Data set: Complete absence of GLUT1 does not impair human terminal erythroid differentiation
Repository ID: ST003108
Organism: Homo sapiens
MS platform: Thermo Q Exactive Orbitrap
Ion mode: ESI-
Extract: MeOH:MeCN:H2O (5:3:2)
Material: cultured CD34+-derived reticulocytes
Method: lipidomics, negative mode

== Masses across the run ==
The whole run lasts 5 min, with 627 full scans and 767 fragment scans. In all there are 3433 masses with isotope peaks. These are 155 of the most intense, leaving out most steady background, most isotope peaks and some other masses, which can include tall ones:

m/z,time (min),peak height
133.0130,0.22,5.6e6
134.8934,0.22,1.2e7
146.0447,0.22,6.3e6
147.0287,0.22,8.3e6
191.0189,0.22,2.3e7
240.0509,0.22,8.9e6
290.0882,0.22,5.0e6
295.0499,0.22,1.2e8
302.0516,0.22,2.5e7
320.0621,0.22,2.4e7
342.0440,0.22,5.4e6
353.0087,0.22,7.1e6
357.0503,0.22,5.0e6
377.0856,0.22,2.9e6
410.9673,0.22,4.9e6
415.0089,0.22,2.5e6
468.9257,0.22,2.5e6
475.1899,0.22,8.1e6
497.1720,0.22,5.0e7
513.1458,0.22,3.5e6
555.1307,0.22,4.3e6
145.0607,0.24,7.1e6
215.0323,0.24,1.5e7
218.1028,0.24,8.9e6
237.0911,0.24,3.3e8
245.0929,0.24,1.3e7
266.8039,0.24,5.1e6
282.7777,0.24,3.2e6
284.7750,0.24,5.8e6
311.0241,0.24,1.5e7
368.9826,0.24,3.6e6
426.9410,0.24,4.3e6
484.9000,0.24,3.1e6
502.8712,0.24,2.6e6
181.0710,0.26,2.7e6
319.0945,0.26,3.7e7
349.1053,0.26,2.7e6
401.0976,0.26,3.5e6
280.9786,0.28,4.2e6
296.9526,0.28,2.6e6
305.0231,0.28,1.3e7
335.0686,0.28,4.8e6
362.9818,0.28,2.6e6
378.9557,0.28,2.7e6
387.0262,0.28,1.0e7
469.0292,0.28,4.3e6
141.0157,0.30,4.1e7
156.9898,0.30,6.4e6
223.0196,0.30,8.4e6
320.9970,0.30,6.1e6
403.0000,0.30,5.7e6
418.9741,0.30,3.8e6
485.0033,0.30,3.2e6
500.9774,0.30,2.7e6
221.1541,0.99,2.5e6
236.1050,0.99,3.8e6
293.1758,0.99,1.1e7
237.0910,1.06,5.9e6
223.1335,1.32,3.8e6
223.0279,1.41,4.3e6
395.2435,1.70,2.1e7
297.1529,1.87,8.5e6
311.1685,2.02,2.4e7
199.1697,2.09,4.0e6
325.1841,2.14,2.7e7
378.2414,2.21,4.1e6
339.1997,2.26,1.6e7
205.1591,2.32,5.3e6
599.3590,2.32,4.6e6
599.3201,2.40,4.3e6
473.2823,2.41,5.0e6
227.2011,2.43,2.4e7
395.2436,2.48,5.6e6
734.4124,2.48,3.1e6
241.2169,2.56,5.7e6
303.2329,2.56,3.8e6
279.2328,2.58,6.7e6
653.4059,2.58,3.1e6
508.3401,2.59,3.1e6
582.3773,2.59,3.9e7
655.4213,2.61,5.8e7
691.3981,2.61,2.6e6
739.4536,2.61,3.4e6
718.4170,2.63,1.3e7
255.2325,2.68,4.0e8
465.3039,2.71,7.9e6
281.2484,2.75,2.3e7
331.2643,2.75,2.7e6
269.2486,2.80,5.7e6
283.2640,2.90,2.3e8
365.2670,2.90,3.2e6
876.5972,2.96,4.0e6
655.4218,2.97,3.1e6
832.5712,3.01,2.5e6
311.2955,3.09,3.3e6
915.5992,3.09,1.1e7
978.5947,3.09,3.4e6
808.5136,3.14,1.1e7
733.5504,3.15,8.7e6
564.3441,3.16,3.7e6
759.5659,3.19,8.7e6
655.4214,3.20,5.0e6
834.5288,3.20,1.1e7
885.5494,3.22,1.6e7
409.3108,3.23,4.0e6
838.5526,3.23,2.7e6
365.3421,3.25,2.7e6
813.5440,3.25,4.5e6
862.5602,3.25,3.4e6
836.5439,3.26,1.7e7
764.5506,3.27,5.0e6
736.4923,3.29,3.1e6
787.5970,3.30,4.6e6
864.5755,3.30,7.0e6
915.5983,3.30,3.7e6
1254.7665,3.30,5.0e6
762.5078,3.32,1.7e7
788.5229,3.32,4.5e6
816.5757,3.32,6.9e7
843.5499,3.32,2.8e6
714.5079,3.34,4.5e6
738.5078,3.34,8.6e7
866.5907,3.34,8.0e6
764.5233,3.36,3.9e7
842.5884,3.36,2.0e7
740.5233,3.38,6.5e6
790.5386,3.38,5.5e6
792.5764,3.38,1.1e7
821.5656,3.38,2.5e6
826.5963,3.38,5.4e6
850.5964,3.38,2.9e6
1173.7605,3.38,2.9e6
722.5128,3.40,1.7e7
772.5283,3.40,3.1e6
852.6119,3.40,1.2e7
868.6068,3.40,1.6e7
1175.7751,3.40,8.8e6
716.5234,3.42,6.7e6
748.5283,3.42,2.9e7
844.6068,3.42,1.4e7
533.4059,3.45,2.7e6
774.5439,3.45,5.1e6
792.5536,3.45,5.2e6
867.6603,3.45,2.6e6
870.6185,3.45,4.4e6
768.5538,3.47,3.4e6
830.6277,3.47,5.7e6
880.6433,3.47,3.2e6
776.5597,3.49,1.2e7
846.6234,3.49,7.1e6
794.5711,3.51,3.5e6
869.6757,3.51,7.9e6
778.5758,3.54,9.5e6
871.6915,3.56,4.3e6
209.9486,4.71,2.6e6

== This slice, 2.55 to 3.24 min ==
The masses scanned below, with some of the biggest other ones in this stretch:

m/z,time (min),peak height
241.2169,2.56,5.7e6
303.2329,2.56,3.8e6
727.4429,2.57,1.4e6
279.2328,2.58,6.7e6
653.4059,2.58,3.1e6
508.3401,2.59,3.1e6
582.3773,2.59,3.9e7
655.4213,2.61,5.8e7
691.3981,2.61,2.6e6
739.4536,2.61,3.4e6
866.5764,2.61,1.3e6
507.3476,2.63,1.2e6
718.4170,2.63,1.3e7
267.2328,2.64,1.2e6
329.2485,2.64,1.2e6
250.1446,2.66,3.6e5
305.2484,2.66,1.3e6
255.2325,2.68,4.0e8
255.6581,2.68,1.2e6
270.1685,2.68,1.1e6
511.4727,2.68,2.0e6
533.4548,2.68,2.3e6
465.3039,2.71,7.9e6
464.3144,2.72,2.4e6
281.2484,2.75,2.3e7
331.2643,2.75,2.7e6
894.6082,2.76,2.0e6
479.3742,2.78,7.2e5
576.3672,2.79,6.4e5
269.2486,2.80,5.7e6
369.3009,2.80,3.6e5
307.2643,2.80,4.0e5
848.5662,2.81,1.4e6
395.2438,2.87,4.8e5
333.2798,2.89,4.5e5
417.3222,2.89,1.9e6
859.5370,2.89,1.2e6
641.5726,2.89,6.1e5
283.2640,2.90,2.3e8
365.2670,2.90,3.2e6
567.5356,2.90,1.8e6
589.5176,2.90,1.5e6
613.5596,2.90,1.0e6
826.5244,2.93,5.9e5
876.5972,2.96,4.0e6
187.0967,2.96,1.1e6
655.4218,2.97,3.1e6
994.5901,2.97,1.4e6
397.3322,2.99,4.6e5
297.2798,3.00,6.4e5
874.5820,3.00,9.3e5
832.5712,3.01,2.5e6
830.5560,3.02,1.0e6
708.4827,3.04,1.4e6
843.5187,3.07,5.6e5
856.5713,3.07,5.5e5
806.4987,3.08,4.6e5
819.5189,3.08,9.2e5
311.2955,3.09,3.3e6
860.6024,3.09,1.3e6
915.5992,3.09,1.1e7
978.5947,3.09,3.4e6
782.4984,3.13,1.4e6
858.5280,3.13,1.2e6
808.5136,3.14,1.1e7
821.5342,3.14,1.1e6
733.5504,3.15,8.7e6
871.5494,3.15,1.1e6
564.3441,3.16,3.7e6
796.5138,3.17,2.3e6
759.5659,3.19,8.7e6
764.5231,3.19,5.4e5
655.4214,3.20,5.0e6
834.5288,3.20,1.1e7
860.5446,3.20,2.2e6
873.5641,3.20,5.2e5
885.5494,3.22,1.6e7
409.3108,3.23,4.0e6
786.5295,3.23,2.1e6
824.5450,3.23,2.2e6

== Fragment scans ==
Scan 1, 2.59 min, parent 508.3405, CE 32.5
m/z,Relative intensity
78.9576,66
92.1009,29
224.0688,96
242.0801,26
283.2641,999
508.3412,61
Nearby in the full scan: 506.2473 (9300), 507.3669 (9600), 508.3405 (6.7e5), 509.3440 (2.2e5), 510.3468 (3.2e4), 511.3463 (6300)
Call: Likely formula C25H52NO7P ([M-H]-, ion C25H51NO7P-). Estimated probability 0.99.
Assigned peaks: 508.3412 C25H51NO7P- precursor | 283.2641 C18H35O2- | 224.0688 C7H15NO5P-
Structure candidates for C25H52NO7P [M-H]-, most likely first: CCCCCCCCCCCCCCCCCC(=O)OCC(O)COP(=O)(O)OCCN(C)C 0.47 | other 0.53

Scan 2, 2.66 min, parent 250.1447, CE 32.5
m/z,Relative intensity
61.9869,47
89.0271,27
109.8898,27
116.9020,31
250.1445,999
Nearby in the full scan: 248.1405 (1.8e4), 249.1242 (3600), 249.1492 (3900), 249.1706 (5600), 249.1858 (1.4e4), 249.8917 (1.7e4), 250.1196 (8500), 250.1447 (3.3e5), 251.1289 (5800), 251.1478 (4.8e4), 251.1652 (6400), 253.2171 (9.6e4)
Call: Ion formula probably C14H20NO3-.

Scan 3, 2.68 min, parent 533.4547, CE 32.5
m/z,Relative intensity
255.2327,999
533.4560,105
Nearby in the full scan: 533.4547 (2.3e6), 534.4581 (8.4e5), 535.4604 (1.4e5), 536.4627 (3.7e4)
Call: Composition C32H62NaO4-; not identified further. Another ion of the same compound would help confirm this. Estimated probability 0.96.
Assigned peaks: 533.4560 C32H62NaO4- precursor | 255.2327 C16H31O2-

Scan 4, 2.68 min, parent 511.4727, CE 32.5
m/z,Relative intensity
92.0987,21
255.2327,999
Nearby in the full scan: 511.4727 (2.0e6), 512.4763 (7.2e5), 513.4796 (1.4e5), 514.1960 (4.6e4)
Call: Composition C32H63O4-; not identified further. Estimated probability 0.97.
Assigned peaks: 255.2327 C16H31O2-

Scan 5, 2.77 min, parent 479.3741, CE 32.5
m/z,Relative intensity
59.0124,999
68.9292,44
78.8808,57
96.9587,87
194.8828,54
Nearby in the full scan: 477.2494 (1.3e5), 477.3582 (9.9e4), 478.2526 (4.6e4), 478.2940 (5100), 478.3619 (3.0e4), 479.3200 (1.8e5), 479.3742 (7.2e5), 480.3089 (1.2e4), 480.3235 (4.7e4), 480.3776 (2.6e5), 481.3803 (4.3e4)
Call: Ion formula probably C29H51O5-. This scan alone may not settle the call.

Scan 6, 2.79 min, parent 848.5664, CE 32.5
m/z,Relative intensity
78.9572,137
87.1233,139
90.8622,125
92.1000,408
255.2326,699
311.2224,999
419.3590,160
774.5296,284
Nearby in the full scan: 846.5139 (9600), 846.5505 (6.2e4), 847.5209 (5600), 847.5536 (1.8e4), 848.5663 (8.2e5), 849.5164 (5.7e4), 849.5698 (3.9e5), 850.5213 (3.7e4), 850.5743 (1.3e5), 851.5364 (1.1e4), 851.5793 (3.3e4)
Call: Composition C44H83NO12P-; not identified further. Estimated probability 0.99.
Assigned peaks: 311.2224 C18H31O4- | 255.2326 C16H31O2-

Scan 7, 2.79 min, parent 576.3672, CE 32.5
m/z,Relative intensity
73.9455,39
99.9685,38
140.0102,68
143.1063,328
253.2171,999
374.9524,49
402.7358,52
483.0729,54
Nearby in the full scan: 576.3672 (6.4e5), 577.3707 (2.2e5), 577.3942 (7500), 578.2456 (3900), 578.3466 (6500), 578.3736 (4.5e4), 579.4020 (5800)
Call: [M-H]- of PE 8:0_16:1, C29H56NO8P (rule-based lipid annotation). Chain lengths come from the fragments; sn-positions and double-bond positions are open.
Assigned peaks: 253.2171 C16H29O2- | 143.1063 C8H15O2-

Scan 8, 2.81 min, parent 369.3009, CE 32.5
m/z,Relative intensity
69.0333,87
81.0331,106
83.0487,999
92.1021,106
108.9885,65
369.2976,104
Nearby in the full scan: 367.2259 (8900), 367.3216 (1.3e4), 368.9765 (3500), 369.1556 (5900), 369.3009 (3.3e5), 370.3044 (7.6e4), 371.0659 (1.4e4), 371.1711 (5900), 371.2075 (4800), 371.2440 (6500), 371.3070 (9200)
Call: Likely formula C22H42O4 ([M-H]-, ion C22H41O4-). Much of the strong signal is not assigned to this ion.

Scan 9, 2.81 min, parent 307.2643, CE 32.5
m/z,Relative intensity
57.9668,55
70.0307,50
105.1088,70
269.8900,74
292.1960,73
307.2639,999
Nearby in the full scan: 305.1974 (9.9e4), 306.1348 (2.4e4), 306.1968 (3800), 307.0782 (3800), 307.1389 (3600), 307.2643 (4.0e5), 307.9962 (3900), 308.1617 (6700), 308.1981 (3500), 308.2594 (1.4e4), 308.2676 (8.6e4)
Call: Ion formula probably C20H35O2-.

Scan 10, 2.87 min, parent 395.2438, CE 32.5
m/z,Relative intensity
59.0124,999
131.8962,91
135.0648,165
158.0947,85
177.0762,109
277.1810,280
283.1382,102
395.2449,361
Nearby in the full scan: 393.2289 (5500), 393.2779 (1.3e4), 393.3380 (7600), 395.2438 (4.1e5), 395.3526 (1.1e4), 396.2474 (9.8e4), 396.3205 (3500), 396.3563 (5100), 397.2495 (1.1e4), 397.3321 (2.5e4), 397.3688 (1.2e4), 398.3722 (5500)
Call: Ion formula probably C22H35O6-. This scan alone may not settle the call.

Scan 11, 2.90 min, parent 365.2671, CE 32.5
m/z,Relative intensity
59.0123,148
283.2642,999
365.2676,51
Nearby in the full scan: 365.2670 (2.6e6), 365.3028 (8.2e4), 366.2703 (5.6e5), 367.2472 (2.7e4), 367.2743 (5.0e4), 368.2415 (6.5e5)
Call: Ion formula probably C20H38NaO4-. Another ion of the same compound would help confirm this.

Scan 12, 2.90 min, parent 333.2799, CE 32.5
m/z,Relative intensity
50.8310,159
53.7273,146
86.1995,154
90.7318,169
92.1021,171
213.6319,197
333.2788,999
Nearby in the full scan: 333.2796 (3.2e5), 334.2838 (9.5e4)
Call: Ion formula probably C22H37O2-. This scan alone may not settle the call.

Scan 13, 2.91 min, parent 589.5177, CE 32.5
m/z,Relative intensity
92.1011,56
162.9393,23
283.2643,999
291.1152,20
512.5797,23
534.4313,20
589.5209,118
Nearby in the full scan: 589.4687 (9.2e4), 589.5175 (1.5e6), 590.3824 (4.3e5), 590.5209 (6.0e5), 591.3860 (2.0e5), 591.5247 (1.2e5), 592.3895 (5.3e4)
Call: Composition C36H70NaO4-; not identified further. Another ion of the same compound would help confirm this.

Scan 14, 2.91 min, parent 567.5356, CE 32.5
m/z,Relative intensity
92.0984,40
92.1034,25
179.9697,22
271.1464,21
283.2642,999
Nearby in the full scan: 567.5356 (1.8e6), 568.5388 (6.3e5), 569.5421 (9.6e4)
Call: Composition C36H71O4-; not identified further.

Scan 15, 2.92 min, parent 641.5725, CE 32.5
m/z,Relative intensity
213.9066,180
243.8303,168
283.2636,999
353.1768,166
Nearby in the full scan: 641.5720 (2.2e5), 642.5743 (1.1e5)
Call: Ion formula probably C39H77O6-.
Assigned peaks: 283.2636 C18H35O2-

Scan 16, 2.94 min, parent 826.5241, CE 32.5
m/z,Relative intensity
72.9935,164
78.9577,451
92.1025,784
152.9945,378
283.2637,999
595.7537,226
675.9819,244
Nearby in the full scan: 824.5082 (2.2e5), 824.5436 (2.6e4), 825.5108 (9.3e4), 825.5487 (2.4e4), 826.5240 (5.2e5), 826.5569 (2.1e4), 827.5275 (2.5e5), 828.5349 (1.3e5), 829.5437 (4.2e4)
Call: Ion formula probably C44H77NO11P-.

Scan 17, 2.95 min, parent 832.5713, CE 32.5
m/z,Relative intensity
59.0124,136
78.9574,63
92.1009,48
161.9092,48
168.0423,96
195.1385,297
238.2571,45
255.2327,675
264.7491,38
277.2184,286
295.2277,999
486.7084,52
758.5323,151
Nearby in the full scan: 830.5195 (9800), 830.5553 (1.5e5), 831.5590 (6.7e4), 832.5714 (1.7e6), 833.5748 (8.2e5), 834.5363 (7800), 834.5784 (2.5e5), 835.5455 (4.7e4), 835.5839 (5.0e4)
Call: C42H80NO9P, [M+CH3COO]-: PC 34:2;O or an isomer (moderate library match).
Assigned peaks: 758.5323 C41H77NO9P- loss of C3H6O2 | 255.2327 C16H31O2- | 195.1385 C12H19O2- | 168.0423 C4H11NO4P-

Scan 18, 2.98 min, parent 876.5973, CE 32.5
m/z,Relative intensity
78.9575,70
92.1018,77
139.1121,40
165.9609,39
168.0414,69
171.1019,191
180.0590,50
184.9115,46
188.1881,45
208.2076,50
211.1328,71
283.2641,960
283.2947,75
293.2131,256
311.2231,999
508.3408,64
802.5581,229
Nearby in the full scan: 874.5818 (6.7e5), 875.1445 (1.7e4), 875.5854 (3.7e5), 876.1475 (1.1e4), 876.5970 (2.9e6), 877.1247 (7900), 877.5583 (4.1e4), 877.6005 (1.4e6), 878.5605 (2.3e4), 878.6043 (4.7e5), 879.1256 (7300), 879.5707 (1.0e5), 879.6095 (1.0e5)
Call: Composition C46H87NO12P-; not identified further. Estimated probability 0.96.
Assigned peaks: 802.5581 C43H81NO10P- loss of C3H6O2 | 293.2131 C21H27N-• | 283.2641 C18H35O2- | 211.1328 C12H19O3- | 171.1019 C9H15O3- | 139.1121 C9H15O-

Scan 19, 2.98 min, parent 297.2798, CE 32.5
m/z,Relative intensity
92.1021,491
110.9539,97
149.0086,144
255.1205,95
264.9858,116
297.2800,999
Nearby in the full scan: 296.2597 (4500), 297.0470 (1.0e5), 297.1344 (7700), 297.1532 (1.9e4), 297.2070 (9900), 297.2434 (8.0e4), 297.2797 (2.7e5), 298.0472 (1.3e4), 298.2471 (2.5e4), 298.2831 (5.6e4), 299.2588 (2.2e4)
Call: Composition C19H37O2-; not identified further.

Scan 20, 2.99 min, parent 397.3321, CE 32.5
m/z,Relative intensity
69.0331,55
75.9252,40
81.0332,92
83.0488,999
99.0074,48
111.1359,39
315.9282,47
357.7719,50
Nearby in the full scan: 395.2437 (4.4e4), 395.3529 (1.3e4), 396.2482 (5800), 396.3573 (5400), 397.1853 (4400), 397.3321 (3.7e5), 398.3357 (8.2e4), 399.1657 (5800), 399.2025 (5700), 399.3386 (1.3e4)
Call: Likely formula C24H46O4 ([M-H]-, ion C24H45O4-).

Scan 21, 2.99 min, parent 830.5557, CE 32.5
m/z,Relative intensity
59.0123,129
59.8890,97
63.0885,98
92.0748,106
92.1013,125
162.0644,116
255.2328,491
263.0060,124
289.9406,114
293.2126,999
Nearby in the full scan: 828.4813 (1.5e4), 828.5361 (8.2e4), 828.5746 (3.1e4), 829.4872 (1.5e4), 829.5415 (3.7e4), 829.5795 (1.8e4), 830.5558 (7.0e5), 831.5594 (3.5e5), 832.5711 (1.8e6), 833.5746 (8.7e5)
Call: Ion formula probably C44H81NO11P-. This scan alone may not settle the call.

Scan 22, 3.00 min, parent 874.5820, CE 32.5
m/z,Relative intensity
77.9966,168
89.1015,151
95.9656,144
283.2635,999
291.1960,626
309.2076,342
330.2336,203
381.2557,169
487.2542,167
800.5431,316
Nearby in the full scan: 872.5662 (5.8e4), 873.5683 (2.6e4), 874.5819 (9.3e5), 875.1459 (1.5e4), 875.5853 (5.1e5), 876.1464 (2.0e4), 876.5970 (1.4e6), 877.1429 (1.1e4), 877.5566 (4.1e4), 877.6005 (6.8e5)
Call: Likely formula C44H82NO10P ([M+CH3COO]-, ion C46H85NO12P-). Estimated probability 0.84. Class: Glycerophospholipids. This scan alone may not settle the call.
Assigned peaks: 800.5431 C43H79NO10P- loss of C3H6O2 | 381.2557 C22H38O3P- | 309.2076 C21H27NO-• | 291.1960 C18H27O3- | 283.2635 C18H35O2-

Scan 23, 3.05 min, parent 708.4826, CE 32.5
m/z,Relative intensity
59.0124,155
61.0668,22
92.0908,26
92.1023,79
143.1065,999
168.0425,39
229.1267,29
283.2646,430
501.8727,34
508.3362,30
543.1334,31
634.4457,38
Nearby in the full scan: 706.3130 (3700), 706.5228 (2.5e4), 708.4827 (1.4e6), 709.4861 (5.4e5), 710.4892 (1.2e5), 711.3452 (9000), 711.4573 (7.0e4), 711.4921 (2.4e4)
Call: PC 8:0_18:0, C34H68NO8P, [M+CH3COO]-; phosphatidylcholine by its class-specific fragments. The spectrum gives chain length, not branching or attachment site.
Assigned peaks: 143.1065 C8H15O2-

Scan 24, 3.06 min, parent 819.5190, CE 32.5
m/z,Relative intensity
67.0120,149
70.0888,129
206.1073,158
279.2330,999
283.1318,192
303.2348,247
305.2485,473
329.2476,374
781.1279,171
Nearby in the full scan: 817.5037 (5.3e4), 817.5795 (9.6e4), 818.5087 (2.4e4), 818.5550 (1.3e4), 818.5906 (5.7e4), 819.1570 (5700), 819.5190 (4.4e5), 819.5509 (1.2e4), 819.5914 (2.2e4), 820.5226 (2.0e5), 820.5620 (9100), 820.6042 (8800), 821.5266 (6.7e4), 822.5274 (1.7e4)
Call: Composition C46H76O10P-; not identified further.

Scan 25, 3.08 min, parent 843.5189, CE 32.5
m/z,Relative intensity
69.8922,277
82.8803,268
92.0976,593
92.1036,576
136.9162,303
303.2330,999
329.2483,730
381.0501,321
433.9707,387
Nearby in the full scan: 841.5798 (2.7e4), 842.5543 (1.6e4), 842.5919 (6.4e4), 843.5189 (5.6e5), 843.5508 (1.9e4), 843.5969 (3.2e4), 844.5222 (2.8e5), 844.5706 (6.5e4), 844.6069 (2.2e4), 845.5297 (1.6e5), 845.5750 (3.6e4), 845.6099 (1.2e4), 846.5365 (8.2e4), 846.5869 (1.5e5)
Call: Ion formula probably C48H76O10P-. This scan alone may not settle the call. Much of the strong signal is not assigned to this ion.

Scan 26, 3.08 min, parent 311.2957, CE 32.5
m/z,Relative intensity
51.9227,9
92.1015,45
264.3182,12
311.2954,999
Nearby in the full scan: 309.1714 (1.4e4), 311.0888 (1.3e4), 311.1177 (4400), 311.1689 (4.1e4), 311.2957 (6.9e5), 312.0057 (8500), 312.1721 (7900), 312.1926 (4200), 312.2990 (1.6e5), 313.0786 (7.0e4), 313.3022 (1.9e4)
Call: Ion formula probably C20H39O2-.

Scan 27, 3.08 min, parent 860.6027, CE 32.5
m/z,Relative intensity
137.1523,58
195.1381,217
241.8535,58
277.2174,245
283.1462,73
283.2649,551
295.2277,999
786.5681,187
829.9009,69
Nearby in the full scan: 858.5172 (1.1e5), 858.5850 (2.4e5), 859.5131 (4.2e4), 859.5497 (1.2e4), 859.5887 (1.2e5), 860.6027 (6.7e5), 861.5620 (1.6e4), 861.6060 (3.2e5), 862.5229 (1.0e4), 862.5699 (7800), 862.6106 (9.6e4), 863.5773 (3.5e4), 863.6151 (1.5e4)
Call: Lipid PC 36:2;O (C44H84NO9P, [M+CH3COO]-); chains and positions are not fixed. Estimated probability 0.92.
Assigned peaks: 295.2277 C18H31O3- | 283.1462 C15H24O3P- | 195.1381 C12H19O2-

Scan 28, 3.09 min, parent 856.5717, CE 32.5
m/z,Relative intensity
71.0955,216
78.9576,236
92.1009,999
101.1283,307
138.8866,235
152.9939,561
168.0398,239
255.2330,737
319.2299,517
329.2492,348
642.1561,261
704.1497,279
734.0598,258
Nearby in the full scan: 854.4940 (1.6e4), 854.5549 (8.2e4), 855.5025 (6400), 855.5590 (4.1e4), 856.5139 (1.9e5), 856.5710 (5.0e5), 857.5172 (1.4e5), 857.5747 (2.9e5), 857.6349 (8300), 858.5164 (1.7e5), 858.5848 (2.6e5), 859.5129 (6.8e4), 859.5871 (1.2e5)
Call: Ion formula probably C46H83NO11P-. This scan alone may not settle the call. Much of the strong signal is not assigned to this ion.

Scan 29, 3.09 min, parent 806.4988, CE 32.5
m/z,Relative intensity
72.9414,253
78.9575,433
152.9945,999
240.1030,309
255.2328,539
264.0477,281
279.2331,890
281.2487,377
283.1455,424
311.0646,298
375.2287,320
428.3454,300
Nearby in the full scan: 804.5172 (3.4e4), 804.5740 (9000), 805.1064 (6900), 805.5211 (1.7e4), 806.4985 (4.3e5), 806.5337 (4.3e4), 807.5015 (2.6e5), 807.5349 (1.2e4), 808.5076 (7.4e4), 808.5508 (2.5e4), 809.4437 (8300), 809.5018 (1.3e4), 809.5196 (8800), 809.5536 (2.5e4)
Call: Likely the lipid PS 38:6 (C44H74NO10P, [M-H]-). This scan alone may not settle the call. Estimated probability 0.89.
Assigned peaks: 375.2287 C19H36O5P- | 283.1455 C15H24O3P- | 264.0477 C5H15NO9P- | 255.2328 C16H31O2- | 240.1030 C15H14NO2- | 152.9945 C3H6O5P-

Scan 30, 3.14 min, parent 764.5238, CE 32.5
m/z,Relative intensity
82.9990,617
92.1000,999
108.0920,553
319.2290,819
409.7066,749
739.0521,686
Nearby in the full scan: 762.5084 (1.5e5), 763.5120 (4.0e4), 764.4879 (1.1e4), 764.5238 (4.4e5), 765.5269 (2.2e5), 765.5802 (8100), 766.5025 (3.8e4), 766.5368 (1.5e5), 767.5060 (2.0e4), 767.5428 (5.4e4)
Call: Ion formula probably C43H75NO8P-. This scan alone may not settle the call. Much of the strong signal is not assigned to this ion.

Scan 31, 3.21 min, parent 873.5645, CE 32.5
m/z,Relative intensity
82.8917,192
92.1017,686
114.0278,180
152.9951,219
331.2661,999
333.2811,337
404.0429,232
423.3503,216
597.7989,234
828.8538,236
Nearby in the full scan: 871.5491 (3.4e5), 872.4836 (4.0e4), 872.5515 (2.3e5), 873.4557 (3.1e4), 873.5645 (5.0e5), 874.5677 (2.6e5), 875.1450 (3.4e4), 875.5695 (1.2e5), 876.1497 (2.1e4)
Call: Composition C50H82O10P-; not identified further.

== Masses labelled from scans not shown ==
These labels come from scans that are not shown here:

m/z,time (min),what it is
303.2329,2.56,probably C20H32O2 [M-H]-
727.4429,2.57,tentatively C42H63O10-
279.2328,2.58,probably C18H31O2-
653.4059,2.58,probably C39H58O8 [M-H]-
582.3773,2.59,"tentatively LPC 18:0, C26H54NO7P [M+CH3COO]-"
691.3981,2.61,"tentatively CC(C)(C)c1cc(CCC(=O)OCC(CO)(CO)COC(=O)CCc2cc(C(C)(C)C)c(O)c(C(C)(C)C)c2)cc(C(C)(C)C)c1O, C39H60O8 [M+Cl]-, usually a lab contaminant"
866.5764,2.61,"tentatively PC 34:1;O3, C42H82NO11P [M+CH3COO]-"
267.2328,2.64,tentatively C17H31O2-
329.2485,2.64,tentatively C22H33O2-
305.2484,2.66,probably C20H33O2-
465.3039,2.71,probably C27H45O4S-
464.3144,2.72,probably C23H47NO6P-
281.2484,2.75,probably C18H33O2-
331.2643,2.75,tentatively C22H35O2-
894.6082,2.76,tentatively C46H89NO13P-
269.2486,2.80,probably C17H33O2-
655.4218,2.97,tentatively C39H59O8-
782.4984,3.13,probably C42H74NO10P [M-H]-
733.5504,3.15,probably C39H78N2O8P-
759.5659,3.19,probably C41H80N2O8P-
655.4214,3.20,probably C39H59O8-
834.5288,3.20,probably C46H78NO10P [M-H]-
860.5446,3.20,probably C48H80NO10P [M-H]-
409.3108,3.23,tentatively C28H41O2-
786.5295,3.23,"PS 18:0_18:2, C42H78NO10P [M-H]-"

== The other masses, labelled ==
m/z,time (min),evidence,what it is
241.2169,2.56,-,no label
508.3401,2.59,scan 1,probably C25H52NO7P [M-H]-
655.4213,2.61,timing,"probably [M-H]- of the molecule that gives 691.3981 (C39H60O8), usually a lab contaminant"
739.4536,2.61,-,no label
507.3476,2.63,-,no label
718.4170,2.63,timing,"probably [M+NO3]- of the molecule that gives 691.3981 (C39H60O8), usually a lab contaminant"
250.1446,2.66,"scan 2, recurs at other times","tentatively C14H20NO3- (perhaps background, or a peak's tail)"
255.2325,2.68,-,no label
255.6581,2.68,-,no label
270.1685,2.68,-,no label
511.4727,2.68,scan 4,C32H63O4-
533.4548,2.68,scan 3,probably C32H62NaO4-
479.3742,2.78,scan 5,tentatively C29H51O5-
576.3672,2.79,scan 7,"PE 8:0_16:1, C29H56NO8P [M-H]-"
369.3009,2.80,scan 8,probably C22H42O4 [M-H]- (the spectrum may be mixed)
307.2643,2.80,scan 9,tentatively C20H35O2-
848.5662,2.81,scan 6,C44H83NO12P-
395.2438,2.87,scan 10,tentatively C22H35O6-
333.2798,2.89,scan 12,tentatively C22H37O2-
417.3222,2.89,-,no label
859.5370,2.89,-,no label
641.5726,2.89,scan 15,tentatively C39H77O6-
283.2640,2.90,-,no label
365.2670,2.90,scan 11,tentatively C20H38NaO4-
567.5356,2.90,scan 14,probably C36H71O4-
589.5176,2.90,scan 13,probably C36H70NaO4-
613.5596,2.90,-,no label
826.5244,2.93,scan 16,tentatively C44H77NO11P-
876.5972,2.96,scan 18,C46H87NO12P-
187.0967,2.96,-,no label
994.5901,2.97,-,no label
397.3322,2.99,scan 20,probably C24H46O4 [M-H]-
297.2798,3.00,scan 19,probably C19H37O2-
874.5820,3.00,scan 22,probably C44H82NO10P [M+CH3COO]-
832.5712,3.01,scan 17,"tentatively PC 34:2;O or an isomer, C42H80NO9P [M+CH3COO]-"
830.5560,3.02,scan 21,tentatively C44H81NO11P-
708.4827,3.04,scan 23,"PC 8:0_18:0, C34H68NO8P [M+CH3COO]-"
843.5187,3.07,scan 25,tentatively C48H76O10P- (the spectrum may be mixed)
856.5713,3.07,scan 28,tentatively C46H83NO11P- (the spectrum may be mixed)
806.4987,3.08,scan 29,"likely PS 38:6, C44H74NO10P [M-H]-"
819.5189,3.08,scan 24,probably C46H76O10P-
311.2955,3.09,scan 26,tentatively C20H39O2-
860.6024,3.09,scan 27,"PC 36:2;O, C44H84NO9P [M+CH3COO]-"
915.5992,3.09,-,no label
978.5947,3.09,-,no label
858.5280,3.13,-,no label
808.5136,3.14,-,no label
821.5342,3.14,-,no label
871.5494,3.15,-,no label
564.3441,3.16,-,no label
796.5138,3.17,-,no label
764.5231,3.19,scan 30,tentatively C43H75NO8P- (the spectrum may be mixed)
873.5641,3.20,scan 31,probably C50H82O10P-
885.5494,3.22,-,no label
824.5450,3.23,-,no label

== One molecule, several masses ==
- At 2.61 min, 3 masses probably come from one molecule, tentatively CC(C)(C)c1cc(CCC(=O)OCC(CO)(CO)COC(=O)CCc2cc(C(C)(C)C)c(O)c(C(C)(C)C)c2)cc(C(C)(C)C)c1O (C39H60O8), usually a lab contaminant: 691.3981 [M+Cl]-, 655.4213 [M-H]- and 718.4170 [M+NO3]-.